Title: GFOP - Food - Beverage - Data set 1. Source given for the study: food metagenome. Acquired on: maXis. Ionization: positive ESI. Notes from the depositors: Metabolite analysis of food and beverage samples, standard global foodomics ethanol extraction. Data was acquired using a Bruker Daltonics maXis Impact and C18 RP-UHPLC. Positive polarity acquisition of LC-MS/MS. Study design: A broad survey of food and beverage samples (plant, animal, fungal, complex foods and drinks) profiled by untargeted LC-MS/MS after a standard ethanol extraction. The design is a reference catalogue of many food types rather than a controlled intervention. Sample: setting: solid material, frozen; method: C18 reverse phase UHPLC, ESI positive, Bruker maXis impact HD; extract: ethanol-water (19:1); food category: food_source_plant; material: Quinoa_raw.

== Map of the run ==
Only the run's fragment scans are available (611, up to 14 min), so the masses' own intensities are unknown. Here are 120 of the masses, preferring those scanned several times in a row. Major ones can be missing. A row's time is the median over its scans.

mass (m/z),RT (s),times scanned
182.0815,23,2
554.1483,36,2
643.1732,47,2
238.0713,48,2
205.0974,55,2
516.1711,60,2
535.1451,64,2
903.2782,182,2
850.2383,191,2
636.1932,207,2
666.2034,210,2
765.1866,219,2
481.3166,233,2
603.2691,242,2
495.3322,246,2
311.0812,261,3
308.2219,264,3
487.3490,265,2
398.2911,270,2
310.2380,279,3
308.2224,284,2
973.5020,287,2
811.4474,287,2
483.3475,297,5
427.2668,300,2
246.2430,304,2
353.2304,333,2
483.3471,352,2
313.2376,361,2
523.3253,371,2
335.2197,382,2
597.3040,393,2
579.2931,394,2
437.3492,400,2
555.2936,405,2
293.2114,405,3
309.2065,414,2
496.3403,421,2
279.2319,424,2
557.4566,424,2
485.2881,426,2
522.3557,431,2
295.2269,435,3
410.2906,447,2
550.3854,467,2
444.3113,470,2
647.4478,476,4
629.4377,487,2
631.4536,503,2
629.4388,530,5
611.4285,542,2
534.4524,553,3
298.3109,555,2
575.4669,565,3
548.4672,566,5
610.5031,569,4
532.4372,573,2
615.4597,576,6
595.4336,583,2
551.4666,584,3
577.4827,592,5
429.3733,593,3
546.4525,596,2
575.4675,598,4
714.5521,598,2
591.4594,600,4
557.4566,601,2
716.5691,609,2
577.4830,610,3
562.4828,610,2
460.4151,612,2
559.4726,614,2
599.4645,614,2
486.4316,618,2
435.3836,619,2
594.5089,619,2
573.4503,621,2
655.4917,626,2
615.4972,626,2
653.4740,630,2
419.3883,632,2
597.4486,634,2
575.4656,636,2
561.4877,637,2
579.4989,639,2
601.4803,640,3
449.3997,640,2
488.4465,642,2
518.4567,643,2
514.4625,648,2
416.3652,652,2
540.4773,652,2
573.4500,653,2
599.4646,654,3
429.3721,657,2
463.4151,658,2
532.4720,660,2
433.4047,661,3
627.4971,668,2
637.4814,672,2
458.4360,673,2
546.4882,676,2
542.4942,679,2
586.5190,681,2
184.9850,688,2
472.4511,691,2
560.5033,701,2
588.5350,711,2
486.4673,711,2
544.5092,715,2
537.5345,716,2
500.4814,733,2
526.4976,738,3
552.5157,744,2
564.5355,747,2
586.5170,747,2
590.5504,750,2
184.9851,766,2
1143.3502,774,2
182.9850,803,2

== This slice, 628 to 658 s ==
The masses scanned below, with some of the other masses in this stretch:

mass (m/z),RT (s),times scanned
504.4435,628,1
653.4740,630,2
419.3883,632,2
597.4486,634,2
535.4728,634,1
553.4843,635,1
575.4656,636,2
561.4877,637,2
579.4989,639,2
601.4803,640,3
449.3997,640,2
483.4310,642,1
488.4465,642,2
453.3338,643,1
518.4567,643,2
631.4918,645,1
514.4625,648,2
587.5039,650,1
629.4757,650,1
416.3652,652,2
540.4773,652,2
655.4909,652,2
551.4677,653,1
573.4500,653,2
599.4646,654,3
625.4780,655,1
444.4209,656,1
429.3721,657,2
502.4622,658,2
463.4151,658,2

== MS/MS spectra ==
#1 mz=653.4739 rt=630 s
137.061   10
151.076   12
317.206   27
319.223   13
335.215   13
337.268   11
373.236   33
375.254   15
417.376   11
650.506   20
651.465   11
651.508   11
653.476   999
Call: Tentative composition C39H66NaO6+. A better scan would help confirm this.

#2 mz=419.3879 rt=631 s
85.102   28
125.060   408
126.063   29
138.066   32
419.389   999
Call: C28H51O2+; most likely C28H50O2 as [M+H]+. No structure assigned.
Candidates for C28H50O2 [M+H]+, with the chance of each:
CCCCCCCCCCCCCCCCCCCCCc1cc(O)cc(OC)c1: 0.21
5-henicosyl-2-methylbenzene-1,3-diol, CCCCCCCCCCCCCCCCCCCCCc1cc(O)c(C)c(O)c1: 0.20
none of these: 0.59
Peak assignments:
85.102 C6H13+
125.060 C7H9O2+
419.389 C28H51O2+ precursor

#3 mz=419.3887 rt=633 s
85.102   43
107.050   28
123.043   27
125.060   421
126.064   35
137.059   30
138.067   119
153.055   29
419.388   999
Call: C28H51O2+; most likely C28H50O2 as [M+H]+. No structure assigned.
Candidates for C28H50O2 [M+H]+, with the chance of each:
CCCCCCCCCCCCCCCCCCCCCc1cc(O)cc(OC)c1: 0.21
5-henicosyl-2-methylbenzene-1,3-diol, CCCCCCCCCCCCCCCCCCCCCc1cc(O)c(C)c(O)c1: 0.20
none of these: 0.59
Peak assignments:
85.102 C6H13+
107.050 C7H7O+
125.060 C7H9O2+
137.059 C8H9O2+
138.067 C8H10O2+•
419.388 C28H51O2+ precursor

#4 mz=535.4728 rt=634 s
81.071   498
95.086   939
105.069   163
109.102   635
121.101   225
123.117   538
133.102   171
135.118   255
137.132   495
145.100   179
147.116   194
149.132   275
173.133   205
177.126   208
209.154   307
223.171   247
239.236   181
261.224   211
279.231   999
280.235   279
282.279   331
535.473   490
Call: The ion is C34H63O4+.
Peak assignments:
81.071 C6H9+
95.086 C7H11+
109.102 C8H13+
121.101 C9H13+
123.117 C9H15+
133.102 C10H13+
137.132 C10H17+
149.132 C11H17+
173.133 C13H17+
209.154 C13H21O2+
239.236 C16H31O+
535.473 C34H63O4+ precursor

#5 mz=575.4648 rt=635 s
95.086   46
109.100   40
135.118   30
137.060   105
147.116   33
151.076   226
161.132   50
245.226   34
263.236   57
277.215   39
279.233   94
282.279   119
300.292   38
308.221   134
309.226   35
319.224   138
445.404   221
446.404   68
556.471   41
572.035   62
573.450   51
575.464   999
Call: Low-mass fragments fit 161.132 C12H17+, 151.076 C9H11O2+, 137.060 C8H9O2+, 95.086 C7H11+.

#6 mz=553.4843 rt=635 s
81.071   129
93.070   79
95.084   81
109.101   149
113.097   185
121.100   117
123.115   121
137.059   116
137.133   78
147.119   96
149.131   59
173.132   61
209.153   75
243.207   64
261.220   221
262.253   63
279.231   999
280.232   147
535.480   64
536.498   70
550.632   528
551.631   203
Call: Low-mass fragments fit 109.101 C8H13+, 93.070 C7H9+.

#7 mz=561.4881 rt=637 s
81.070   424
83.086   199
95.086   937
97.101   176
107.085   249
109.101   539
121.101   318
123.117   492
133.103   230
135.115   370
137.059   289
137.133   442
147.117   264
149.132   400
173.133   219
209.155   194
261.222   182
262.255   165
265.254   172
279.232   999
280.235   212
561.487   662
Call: The ion is C36H65O4+. Likely class: Fatty Acyls.
Peak assignments:
81.070 C6H9+
83.086 C6H11+
95.086 C7H11+
97.101 C7H13+
109.101 C8H13+
121.101 C9H13+
123.117 C9H15+
137.059 C8H9O2+
137.133 C10H17+
147.117 C11H15+
149.132 C11H17+
173.133 C13H17+
209.155 C13H21O2+
261.222 C18H29O+
279.232 C18H31O2+
561.487 C36H65O4+ precursor

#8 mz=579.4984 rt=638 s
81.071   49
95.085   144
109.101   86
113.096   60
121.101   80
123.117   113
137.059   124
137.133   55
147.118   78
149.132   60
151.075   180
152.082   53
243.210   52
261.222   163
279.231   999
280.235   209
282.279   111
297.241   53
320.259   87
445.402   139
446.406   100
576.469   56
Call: Tentative composition C36H67O5+.
Peak assignments:
81.071 C6H9+
95.085 C7H11+
109.101 C8H13+
113.096 C7H13O+
121.101 C9H13+
123.117 C9H15+
137.133 C10H17+
147.118 C11H15+
149.132 C11H17+
151.075 C9H11O2+
261.222 C18H29O+
279.231 C18H31O2+

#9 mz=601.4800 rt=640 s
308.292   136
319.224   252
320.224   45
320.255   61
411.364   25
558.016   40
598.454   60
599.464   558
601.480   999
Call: The ion is C36H66NaO5+. A better scan would help confirm this.

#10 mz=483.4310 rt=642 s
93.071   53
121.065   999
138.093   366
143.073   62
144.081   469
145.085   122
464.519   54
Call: Tentatively Tryptamide 482.4, CCCCCCCCCCCCCCCCCCCCCC(=O)NCCc1c[nH]c2ccccc12 or a related isomer (C32H54N2O, [M+H]+).
Candidates for C32H54N2O [M+H]+, with the chance of each:
Tryptamide 482.4, CCCCCCCCCCCCCCCCCCCCCC(=O)NCCc1c[nH]c2ccccc12: 0.50
none of these: 0.50
Peak assignments:
121.065 C8H9O+
144.081 C10H10N+

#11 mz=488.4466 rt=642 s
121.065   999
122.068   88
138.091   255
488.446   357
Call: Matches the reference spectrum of N-Tetracosanoyltyramine. Formula C32H57NO2, ion [M+H]+, structure c1cc(O)ccc1CCNC(=O)CCCCCCCCCCCCCCCCCCCCCCC. Branching and double-bond position are not determined by this spectrum. Belongs to Benzenoids > Phenols.
Peak assignments:
121.065 C8H9O+
138.091 C8H12NO+
488.446 C32H58NO2+ precursor

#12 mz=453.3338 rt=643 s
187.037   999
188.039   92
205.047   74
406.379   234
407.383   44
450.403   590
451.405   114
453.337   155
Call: Tentative composition C28H46NaO3+. This ion alone may not settle the call.
Peak assignments:
187.037 C9H8NaO3+
453.337 C28H46NaO3+ precursor

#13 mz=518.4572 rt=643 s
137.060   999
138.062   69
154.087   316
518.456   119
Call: Level 2: C33H59NO3 | [M+H]+ | CCCCCCCCCCCCCCCCCCCCCCCCC(=O)NCCc1ccc(O)c(O)c1 Branching and double-bond position are not determined by this spectrum.
Peak assignments:
137.060 C8H9O2+
154.087 C8H12NO2+
518.456 C33H60NO3+ precursor

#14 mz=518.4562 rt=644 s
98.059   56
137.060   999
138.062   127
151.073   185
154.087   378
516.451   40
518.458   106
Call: Tentative composition C31H61NNaO3+. This ion alone may not settle the call.
Peak assignments:
137.060 C8H9O2+
151.073 C7H12NaO2+
154.087 C8H12NO2+

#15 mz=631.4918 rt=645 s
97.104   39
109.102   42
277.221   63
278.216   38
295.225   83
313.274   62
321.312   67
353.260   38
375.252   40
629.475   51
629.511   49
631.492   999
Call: Tentative composition C37H68NaO6+.
Peak assignments:
109.102 C8H13+
295.225 C16H32NaO3+
313.274 C19H37O3+
321.312 C20H42NaO+
375.252 C21H36NaO4+
631.492 C37H68NaO6+ precursor

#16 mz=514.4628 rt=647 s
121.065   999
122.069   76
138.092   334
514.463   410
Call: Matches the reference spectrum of FA 26:1 amide of tyramine: C34H59NO2, ion [M+H]+. Compound class: N-acyl amide.
Peak assignments:
121.065 C8H9O+
138.092 C8H12NO+
514.463 C34H60NO2+ precursor

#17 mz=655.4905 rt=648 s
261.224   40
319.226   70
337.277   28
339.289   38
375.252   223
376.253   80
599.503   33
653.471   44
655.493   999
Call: C39H68NaO6+; most likely C39H68O6 as [M+Na]+. No structure assigned.
Peak assignments:
319.226 C20H31O3+
339.289 C21H39O3+
375.252 C21H36NaO4+
655.493 C39H68NaO6+ precursor

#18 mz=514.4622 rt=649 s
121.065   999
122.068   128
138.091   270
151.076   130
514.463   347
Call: [M+H]+ of FA 26:1 amide of tyramine, C34H59NO2; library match, given at the level the spectrum supports. Class: N-acyl amide.
Peak assignments:
121.065 C8H9O+
138.091 C8H12NO+
514.463 C34H60NO2+ precursor

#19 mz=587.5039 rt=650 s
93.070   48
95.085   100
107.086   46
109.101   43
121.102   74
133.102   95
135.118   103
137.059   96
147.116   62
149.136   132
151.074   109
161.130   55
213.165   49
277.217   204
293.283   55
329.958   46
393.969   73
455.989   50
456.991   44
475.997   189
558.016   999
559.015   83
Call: Tentative composition C38H67O4+. Some main peaks are unassigned, so the spectrum may be mixed.

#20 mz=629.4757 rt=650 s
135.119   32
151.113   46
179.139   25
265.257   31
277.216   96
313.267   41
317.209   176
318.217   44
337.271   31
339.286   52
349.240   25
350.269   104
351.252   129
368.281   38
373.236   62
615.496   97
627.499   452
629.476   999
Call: Tentative composition C37H66NaO6+.

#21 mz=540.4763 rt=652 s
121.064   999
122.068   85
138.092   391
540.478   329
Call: A weak lead: FA 28:2 amide of tyramine, C36H61NO2, [M+H]+.
Peak assignments:
121.064 C8H9O+
138.092 C8H12NO+

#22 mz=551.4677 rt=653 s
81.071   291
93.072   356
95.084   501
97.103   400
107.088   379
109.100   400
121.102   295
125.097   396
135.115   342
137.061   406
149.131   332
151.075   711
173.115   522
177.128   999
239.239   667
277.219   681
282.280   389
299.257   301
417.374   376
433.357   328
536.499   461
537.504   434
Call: Tentative composition C34H63O5+.

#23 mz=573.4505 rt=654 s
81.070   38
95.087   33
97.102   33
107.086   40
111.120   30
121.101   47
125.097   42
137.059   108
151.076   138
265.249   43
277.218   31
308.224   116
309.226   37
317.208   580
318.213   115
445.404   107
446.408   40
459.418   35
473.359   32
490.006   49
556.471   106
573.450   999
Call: Tentative composition C34H62NaO5+. This ion alone may not settle the call.
Peak assignments:
81.070 C6H9+
95.087 C7H11+
97.102 C7H13+
107.086 C8H11+
121.101 C9H13+
125.097 C8H13O+
137.059 C8H9O2+
151.076 C9H11O2+
317.208 C18H30NaO3+
445.404 C30H53O2+
459.418 C29H56NaO2+
473.359 C28H50NaO4+
573.450 C34H62NaO5+ precursor

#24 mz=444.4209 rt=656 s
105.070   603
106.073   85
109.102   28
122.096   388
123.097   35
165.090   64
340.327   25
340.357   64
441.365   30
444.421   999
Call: C30H54NO+; most likely C30H53NO as [M+H]+. No structure assigned. Likely class: Fatty Acyls.
Peak assignments:
105.070 C8H9+
109.102 C8H13+
122.096 C8H12N+
340.357 C22H46NO+
444.421 C30H54NO+ precursor

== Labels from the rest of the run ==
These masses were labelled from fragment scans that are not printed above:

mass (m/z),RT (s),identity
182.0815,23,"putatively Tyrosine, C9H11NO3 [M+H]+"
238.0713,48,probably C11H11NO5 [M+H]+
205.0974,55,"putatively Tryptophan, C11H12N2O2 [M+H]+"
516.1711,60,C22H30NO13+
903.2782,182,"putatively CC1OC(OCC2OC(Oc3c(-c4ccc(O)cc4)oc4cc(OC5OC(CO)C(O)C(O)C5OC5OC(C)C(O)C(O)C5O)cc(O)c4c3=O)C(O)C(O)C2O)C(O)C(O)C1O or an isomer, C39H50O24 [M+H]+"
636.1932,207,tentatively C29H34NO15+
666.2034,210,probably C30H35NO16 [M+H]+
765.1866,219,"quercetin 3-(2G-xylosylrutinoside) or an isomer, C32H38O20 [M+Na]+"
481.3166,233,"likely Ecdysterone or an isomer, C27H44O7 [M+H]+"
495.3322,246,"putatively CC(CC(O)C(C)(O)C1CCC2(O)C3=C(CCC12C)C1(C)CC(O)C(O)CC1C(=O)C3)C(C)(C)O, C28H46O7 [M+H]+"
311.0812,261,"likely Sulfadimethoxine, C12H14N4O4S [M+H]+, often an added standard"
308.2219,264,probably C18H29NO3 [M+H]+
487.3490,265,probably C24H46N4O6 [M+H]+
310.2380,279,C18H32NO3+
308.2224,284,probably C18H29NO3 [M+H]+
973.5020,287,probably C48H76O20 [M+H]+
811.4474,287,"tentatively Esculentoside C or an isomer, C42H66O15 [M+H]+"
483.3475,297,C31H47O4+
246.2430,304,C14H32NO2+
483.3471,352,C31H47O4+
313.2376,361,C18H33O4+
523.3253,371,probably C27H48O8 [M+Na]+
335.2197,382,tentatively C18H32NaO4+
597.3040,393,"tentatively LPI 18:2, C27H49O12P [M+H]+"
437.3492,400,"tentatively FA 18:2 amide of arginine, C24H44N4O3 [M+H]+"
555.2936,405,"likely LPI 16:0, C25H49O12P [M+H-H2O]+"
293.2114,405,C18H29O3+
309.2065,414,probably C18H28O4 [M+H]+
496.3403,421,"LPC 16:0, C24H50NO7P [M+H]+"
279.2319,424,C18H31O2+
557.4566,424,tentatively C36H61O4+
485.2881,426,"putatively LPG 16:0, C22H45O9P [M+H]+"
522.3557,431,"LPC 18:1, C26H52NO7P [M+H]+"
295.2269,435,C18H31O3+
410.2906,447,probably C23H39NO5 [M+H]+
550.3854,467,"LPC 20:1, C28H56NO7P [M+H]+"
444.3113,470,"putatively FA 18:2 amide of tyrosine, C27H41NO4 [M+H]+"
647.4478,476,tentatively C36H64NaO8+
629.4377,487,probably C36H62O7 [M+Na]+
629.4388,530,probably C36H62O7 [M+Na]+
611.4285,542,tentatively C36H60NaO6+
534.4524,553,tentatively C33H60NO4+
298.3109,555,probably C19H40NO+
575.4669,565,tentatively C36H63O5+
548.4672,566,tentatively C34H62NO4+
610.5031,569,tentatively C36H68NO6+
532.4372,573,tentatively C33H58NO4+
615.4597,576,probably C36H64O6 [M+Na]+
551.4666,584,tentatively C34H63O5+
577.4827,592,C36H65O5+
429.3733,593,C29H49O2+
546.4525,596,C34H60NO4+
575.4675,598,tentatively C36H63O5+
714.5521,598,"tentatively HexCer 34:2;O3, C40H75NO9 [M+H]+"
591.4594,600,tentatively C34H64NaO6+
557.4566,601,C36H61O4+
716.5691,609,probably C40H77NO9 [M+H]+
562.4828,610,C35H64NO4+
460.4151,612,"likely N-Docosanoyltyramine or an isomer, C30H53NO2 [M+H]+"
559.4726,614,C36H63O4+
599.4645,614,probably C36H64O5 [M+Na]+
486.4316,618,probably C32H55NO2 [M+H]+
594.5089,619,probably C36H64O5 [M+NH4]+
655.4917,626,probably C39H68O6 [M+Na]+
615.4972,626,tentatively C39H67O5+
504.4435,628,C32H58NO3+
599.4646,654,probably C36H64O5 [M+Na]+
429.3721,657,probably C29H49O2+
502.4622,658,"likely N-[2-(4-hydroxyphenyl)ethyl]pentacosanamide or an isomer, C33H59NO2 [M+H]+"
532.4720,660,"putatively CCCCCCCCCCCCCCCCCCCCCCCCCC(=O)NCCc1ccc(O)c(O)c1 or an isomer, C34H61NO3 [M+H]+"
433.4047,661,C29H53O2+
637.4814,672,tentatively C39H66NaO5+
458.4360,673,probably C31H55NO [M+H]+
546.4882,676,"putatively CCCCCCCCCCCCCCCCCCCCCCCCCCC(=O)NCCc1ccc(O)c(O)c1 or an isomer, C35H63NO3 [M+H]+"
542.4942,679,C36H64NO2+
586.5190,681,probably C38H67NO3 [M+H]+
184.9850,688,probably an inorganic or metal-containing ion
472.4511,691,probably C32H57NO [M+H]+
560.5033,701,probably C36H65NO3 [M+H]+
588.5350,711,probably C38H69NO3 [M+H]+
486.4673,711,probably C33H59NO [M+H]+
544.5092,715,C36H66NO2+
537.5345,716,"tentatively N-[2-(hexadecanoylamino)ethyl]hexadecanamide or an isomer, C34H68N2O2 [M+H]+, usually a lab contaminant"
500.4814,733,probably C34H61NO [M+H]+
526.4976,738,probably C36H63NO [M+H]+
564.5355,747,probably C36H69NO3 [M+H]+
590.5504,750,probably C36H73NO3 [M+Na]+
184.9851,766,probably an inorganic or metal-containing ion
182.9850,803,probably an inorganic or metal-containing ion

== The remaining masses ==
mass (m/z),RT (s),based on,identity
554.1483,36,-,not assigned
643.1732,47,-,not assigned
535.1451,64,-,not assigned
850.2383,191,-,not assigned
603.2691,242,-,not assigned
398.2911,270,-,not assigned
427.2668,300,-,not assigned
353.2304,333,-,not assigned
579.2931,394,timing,probably [M+H-H2O]+ of the molecule that gives 597.3040 (tentatively LPI 18:2)
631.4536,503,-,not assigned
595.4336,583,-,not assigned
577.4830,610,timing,probably [M+H]+ of the molecule that gives 599.4645 (C36H64O5)
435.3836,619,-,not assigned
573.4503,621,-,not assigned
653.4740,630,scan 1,tentatively C39H66NaO6+
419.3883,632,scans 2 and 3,probably C28H50O2 [M+H]+
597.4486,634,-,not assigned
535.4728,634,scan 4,C34H63O4+
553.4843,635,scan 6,not assigned
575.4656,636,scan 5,not assigned
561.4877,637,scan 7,C36H65O4+
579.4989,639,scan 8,tentatively C36H67O5+
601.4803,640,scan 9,probably C36H66NaO5+
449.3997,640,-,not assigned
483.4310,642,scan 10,"tentatively Tryptamide 482.4 or an isomer, C32H54N2O [M+H]+"
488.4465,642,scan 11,"putatively N-Tetracosanoyltyramine or an isomer, C32H57NO2 [M+H]+"
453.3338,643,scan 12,tentatively C28H46NaO3+
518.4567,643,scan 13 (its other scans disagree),"putatively CCCCCCCCCCCCCCCCCCCCCCCCC(=O)NCCc1ccc(O)c(O)c1 or an isomer, C33H59NO3 [M+H]+"
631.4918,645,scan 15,tentatively C37H68NaO6+
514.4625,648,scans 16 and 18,"putatively FA 26:1 amide of tyramine, C34H59NO2 [M+H]+"
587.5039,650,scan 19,tentatively C38H67O4+ (the spectrum may be mixed)
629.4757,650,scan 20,tentatively C37H66NaO6+
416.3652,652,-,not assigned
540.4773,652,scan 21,"tentatively FA 28:2 amide of tyramine, C36H61NO2 [M+H]+"
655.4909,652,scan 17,probably C39H68O6 [M+Na]+
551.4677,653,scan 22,tentatively C34H63O5+
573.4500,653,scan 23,tentatively C34H62NaO5+
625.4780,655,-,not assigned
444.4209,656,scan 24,probably C30H53NO [M+H]+
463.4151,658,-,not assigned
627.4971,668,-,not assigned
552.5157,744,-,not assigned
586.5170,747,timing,probably [M+Na]+ of the molecule that gives 564.5355 (C36H69NO3)
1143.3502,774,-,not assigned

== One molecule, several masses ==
- At 393 s, 2 masses probably come from one molecule, tentatively LPI 18:2 (C27H49O12P): 597.3040 [M+H]+ and 579.2931 [M+H-H2O]+.
- At 614 s, 2 masses probably come from one molecule, C36H64O5: 599.4645 [M+Na]+ and 577.4830 [M+H]+.
- At 747 s, 2 masses probably come from one molecule, C36H69NO3: 564.5355 [M+H]+ and 586.5170 [M+Na]+.